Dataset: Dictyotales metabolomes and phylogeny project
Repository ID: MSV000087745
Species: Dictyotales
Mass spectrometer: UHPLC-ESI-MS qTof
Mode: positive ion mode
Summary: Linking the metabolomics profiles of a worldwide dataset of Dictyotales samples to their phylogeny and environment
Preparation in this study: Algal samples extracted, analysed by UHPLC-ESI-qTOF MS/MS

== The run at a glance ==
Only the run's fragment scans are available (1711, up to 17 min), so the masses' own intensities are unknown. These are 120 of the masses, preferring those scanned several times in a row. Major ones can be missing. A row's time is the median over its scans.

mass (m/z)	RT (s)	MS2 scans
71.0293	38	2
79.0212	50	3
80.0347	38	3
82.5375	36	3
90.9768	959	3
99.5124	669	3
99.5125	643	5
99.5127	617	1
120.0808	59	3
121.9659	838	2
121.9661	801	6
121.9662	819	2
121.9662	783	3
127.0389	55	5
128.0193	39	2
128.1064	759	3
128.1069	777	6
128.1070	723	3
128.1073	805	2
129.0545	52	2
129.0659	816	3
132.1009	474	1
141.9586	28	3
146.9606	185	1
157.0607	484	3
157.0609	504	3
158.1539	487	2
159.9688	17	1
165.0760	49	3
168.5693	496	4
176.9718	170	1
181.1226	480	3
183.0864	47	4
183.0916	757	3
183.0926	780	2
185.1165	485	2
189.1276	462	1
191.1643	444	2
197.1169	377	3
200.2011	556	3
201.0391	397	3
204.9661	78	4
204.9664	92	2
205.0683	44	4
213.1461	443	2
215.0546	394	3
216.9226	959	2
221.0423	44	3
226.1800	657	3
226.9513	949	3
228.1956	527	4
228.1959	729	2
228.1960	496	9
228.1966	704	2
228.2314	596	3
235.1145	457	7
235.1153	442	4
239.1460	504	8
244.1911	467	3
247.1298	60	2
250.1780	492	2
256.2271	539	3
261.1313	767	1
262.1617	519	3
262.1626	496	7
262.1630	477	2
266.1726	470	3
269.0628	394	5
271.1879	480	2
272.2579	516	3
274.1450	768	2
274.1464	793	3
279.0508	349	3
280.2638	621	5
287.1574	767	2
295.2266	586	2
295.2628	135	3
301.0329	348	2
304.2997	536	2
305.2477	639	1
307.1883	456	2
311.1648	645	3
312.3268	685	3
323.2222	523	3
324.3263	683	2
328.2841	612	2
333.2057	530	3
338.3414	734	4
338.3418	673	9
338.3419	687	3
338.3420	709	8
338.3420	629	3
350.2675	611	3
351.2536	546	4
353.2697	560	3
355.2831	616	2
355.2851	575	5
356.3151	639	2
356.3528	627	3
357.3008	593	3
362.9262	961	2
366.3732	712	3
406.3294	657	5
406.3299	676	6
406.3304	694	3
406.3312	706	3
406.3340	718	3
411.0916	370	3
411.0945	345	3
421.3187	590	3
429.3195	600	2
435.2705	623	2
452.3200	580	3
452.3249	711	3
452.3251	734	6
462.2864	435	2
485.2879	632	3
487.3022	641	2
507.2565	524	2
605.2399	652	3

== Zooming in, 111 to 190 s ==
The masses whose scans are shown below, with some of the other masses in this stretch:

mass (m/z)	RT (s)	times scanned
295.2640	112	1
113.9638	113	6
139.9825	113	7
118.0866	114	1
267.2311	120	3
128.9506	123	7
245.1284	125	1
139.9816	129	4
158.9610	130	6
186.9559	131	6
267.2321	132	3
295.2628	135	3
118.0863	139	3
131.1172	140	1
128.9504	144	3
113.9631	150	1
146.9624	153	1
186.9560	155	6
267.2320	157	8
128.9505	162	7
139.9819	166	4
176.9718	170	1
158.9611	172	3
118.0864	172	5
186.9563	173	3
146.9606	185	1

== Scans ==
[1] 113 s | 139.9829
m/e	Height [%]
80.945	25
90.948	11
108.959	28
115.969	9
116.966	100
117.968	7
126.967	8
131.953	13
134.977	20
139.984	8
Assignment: Likely inorganic or metal-containing ion. Confidence 0.65.

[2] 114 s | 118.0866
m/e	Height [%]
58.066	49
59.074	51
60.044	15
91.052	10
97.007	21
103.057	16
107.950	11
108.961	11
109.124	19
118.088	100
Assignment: Ion formula C5H12NO2+; adduct and structure open. A better scan would help confirm this.

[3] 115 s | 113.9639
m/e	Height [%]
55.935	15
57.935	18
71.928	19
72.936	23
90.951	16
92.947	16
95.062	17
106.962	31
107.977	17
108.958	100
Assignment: Likely inorganic or metal-containing ion. Confidence 0.65.

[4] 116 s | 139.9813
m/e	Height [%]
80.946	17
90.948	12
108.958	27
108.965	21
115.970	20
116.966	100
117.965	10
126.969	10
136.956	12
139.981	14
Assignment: Likely inorganic or metal-containing ion. Confidence 0.65.

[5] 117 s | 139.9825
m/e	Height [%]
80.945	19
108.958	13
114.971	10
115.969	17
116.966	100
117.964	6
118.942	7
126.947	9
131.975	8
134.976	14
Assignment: Likely inorganic or metal-containing ion. Confidence 0.65.

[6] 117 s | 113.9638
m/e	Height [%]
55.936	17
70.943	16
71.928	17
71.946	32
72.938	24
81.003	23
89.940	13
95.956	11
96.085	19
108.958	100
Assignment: Likely inorganic or metal-containing ion. Confidence 0.65.

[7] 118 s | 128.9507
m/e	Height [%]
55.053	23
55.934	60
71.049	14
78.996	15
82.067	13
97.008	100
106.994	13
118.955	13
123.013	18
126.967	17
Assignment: Tentative composition C2H3Cl2O2+. A better scan would help confirm this. Much of the strong signal is not assigned to this ion.

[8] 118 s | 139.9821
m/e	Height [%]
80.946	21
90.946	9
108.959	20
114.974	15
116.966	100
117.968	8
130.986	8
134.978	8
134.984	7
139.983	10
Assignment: Likely inorganic or metal-containing ion. Confidence 0.65.

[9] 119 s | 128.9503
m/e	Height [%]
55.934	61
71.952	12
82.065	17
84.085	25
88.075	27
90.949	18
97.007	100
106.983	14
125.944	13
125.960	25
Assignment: Tentative composition C2H3Cl2O2+. Much of the strong signal is not assigned to this ion.

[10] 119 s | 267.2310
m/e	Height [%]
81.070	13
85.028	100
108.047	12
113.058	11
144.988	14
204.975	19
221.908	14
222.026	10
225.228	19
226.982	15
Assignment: Tentative composition C17H31O2+. Confidence 0.87. Likely class: Prenol lipids.
Possible structures for C17H30O2 [M+H]+ (probability):
  46% Hydroprene, CCOC(=O)C=C(C)C=CCC(C)CCCC(C)C
  5% ethyl 3,4,7,10-tetramethylundeca-2,4-dienoate, CCOC(=O)C=C(C)C(C)=CCC(C)CCC(C)C
  49% other
Peak assignments:
  81.070 = C6H9+
  85.028 = C4H5O2+

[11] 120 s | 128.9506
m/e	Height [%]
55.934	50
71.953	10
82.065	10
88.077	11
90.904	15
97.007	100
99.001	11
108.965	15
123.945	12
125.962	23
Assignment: Tentative composition C2H3Cl2O2+. A better scan would help confirm this. Much of the strong signal is not assigned to this ion.

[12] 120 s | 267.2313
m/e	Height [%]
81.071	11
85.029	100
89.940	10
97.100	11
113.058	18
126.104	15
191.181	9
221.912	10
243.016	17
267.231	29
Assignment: Likely formula C17H30O2 ([M+H]+, ion C17H31O2+). Confidence 0.79. Likely class: Prenol lipids.
Possible structures for C17H30O2 [M+H]+ (probability):
  49% Hydroprene, CCOC(=O)C=C(C)C=CCC(C)CCCC(C)C
  51% other
Peak assignments:
  81.071 = C6H9+
  85.029 = C4H5O2+
  267.231 = precursor

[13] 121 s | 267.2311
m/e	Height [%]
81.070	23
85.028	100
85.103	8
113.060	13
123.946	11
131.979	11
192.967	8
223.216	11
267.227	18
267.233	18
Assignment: Ion formula C17H31O2+; adduct and structure open. Confidence 0.98. Likely class: Prenol lipids.
Possible structures for C17H30O2 [M+H]+ (probability):
  49% Hydroprene, CCOC(=O)C=C(C)C=CCC(C)CCCC(C)C
  3% 2-dodecyl-2,3-dihydropyran-6-one, CCCCCCCCCCCCC1CC=CC(=O)O1
  48% other
Peak assignments:
  81.070 = C6H9+
  85.028 = C4H5O2+
  113.060 = C6H9O2+

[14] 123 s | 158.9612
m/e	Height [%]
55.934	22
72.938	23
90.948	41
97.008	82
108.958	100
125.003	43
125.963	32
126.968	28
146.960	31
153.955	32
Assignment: Likely inorganic or metal-containing ion. Confidence 0.80.

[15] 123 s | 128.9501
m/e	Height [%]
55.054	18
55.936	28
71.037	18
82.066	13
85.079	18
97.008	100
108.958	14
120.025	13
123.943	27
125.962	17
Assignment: No confident match or formula.

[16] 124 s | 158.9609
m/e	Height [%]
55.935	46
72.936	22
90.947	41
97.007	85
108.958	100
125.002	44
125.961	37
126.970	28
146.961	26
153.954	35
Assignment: Likely inorganic or metal-containing ion. Confidence 0.80.

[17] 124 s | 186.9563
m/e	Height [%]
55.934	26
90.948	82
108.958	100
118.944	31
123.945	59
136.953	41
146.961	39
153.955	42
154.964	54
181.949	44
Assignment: Likely inorganic or metal-containing ion. Confidence 0.80.

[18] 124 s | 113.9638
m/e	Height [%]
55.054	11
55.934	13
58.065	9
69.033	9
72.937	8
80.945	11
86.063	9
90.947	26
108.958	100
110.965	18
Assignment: Likely inorganic or metal-containing ion. Confidence 0.80.

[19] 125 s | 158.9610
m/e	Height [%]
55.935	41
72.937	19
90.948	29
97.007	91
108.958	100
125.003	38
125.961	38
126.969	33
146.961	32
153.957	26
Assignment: Likely inorganic or metal-containing ion. Confidence 0.80.

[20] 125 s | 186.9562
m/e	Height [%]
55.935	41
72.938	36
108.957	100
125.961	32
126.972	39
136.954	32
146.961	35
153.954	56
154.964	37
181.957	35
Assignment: Likely inorganic or metal-containing ion. Confidence 0.65.

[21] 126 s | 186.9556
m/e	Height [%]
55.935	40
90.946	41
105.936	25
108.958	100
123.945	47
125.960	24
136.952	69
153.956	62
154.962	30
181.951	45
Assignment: Likely inorganic or metal-containing ion. Confidence 0.65.

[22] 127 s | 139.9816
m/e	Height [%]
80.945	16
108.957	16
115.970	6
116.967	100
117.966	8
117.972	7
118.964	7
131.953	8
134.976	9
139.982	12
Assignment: Likely inorganic or metal-containing ion. Confidence 0.65.

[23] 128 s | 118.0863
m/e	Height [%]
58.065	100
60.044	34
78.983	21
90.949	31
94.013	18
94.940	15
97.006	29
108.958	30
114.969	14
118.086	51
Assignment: Ion formula C5H12NO2+; adduct and structure open.

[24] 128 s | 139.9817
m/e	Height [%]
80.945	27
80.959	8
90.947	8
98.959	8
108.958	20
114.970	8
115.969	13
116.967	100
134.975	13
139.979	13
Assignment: Likely inorganic or metal-containing ion. Confidence 0.65.

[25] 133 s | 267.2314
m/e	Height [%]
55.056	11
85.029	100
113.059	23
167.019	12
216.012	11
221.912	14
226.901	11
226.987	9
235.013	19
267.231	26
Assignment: Ion formula C17H31O2+; adduct and structure open. Confidence 0.98.
Peak assignments:
  85.029 = C4H5O2+
  113.059 = C6H9O2+
  267.231 = precursor

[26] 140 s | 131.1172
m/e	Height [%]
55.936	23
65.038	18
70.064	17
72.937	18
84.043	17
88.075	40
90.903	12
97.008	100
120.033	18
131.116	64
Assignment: Low-mass fragments fit 88.075 C4H10NO+.

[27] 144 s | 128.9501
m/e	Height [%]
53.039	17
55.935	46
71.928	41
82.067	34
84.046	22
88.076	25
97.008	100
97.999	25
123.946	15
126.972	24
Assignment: Tentative composition C2H3Cl2O2+. Much of the strong signal is not assigned to this ion.

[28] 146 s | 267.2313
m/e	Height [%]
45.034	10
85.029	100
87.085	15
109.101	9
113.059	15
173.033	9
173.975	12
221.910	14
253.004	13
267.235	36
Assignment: Ion formula C17H31O2+; adduct and structure open. Confidence 0.94.
Possible structures for C17H30O2 [M+H]+ (probability):
  32% Hydroprene, CCOC(=O)C=C(C)C=CCC(C)CCCC(C)C
  4% propan-2-yl 3,7,10-trimethylundeca-2,4-dienoate, CC(C=CCC(C)CCC(C)C)=CC(=O)OC(C)C
  64% other
Peak assignments:
  45.034 = C2H5O+
  85.029 = C4H5O2+
  109.101 = C8H13+
  113.059 = C6H9O2+

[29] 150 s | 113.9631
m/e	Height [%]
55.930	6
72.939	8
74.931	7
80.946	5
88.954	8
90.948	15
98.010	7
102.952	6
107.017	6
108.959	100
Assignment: Likely inorganic or metal-containing ion. Confidence 0.80.

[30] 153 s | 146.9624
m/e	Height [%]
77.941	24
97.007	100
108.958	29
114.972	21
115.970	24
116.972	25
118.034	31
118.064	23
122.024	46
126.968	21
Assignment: Likely inorganic or metal-containing ion. Confidence 0.65.

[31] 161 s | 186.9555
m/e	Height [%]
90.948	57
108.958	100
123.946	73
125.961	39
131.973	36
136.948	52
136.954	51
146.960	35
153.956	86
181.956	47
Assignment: Likely inorganic or metal-containing ion. Confidence 0.65.

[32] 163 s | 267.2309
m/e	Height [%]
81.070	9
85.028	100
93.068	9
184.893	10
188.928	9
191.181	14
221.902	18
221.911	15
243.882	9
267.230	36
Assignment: Tentative composition C17H31O2+. Confidence 0.87.
Peak assignments:
  81.070 = C6H9+
  85.028 = C4H5O2+
  267.230 = precursor

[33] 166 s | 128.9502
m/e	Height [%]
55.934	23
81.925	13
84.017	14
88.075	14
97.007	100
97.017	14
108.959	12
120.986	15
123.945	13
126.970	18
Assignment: Tentative composition C2H3Cl2O2+. Much of the strong signal is not assigned to this ion.

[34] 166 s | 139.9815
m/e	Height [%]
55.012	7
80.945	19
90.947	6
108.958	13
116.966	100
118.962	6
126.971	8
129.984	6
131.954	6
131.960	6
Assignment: Likely inorganic or metal-containing ion. Confidence 0.65.

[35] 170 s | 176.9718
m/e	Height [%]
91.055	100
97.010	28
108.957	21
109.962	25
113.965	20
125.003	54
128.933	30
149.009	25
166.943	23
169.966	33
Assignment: No confident match or formula.

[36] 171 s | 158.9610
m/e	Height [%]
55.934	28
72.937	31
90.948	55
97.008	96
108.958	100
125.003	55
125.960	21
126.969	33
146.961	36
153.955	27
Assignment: Likely inorganic or metal-containing ion. Confidence 0.80.

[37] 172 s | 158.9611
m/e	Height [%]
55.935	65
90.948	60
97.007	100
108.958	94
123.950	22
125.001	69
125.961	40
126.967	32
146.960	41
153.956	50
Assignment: Likely inorganic or metal-containing ion. Confidence 0.80.

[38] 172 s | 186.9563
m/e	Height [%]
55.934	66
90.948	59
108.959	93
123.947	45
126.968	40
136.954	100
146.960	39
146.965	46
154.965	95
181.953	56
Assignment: Likely inorganic or metal-containing ion. Confidence 0.80.

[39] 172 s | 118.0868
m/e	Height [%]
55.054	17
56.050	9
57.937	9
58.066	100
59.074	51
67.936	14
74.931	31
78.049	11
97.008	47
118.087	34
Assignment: Ion formula C5H12NO2+; adduct and structure open. A better scan would help confirm this. Confidence 0.98.
Peak assignments:
  55.054 = C4H7+ (loss of CH5NO2)
  56.050 = C3H6N+ (loss of C2H6O2)
  58.066 = C3H8N+ (loss of C2H4O2)
  118.087 = precursor

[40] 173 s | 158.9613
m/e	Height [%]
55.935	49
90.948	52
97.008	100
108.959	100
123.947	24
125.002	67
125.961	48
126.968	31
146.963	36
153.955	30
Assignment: Likely salt cluster ion. Confidence 0.80.

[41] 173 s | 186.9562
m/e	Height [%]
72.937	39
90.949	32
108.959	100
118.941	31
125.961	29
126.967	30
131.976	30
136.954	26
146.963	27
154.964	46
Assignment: Likely inorganic or metal-containing ion. Confidence 0.65.

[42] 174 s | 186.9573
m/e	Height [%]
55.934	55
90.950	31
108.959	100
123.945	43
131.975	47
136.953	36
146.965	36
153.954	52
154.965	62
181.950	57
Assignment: Likely inorganic or metal-containing ion. Confidence 0.80.

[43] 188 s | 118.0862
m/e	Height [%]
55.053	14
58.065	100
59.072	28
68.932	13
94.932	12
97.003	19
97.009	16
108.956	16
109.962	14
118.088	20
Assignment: Ion formula C5H12NO2+; adduct and structure open.

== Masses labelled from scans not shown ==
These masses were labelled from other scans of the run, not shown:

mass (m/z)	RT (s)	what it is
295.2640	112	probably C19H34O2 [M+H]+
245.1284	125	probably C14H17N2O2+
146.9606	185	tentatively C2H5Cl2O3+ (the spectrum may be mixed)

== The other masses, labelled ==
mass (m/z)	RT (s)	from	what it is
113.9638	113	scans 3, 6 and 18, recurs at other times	probably an inorganic or metal-containing ion (perhaps background, or a peak's tail)
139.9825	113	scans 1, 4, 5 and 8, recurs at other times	probably an inorganic or metal-containing ion (perhaps background, or a peak's tail)
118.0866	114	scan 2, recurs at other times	probably C5H12NO2+ (perhaps background, or a peak's tail)
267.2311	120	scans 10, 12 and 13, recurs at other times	probably C17H30O2 [M+H]+ (perhaps background, or a peak's tail)
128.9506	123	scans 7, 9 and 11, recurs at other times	tentatively C2H3Cl2O2+ (the spectrum may be mixed) (perhaps background, or a peak's tail)
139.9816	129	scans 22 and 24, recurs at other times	probably an inorganic or metal-containing ion (perhaps background, or a peak's tail)
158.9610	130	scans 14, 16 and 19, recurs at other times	probably an inorganic or metal-containing ion (perhaps background, or a peak's tail)
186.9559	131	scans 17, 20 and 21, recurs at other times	probably an inorganic or metal-containing ion (perhaps background, or a peak's tail)
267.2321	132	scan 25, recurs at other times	C17H31O2+ (perhaps background, or a peak's tail)
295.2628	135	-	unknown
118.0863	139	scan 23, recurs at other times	probably C5H12NO2+ (perhaps background, or a peak's tail)
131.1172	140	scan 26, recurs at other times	unknown (perhaps background, or a peak's tail)
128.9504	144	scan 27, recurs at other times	tentatively C2H3Cl2O2+ (the spectrum may be mixed) (perhaps background, or a peak's tail)
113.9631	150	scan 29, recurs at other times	probably an inorganic or metal-containing ion (perhaps background, or a peak's tail)
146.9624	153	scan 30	probably an inorganic or metal-containing ion
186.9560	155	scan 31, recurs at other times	probably an inorganic or metal-containing ion (perhaps background, or a peak's tail)
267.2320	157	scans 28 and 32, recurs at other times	C17H31O2+ (perhaps background, or a peak's tail)
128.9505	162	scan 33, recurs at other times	tentatively C2H3Cl2O2+ (the spectrum may be mixed) (perhaps background, or a peak's tail)
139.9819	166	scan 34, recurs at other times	probably an inorganic or metal-containing ion (perhaps background, or a peak's tail)
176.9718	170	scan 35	unknown
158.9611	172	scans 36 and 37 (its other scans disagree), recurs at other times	probably an inorganic or metal-containing ion (perhaps background, or a peak's tail)
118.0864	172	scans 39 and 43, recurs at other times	probably C5H12NO2+ (perhaps background, or a peak's tail)
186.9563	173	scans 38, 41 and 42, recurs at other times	probably an inorganic or metal-containing ion (perhaps background, or a peak's tail)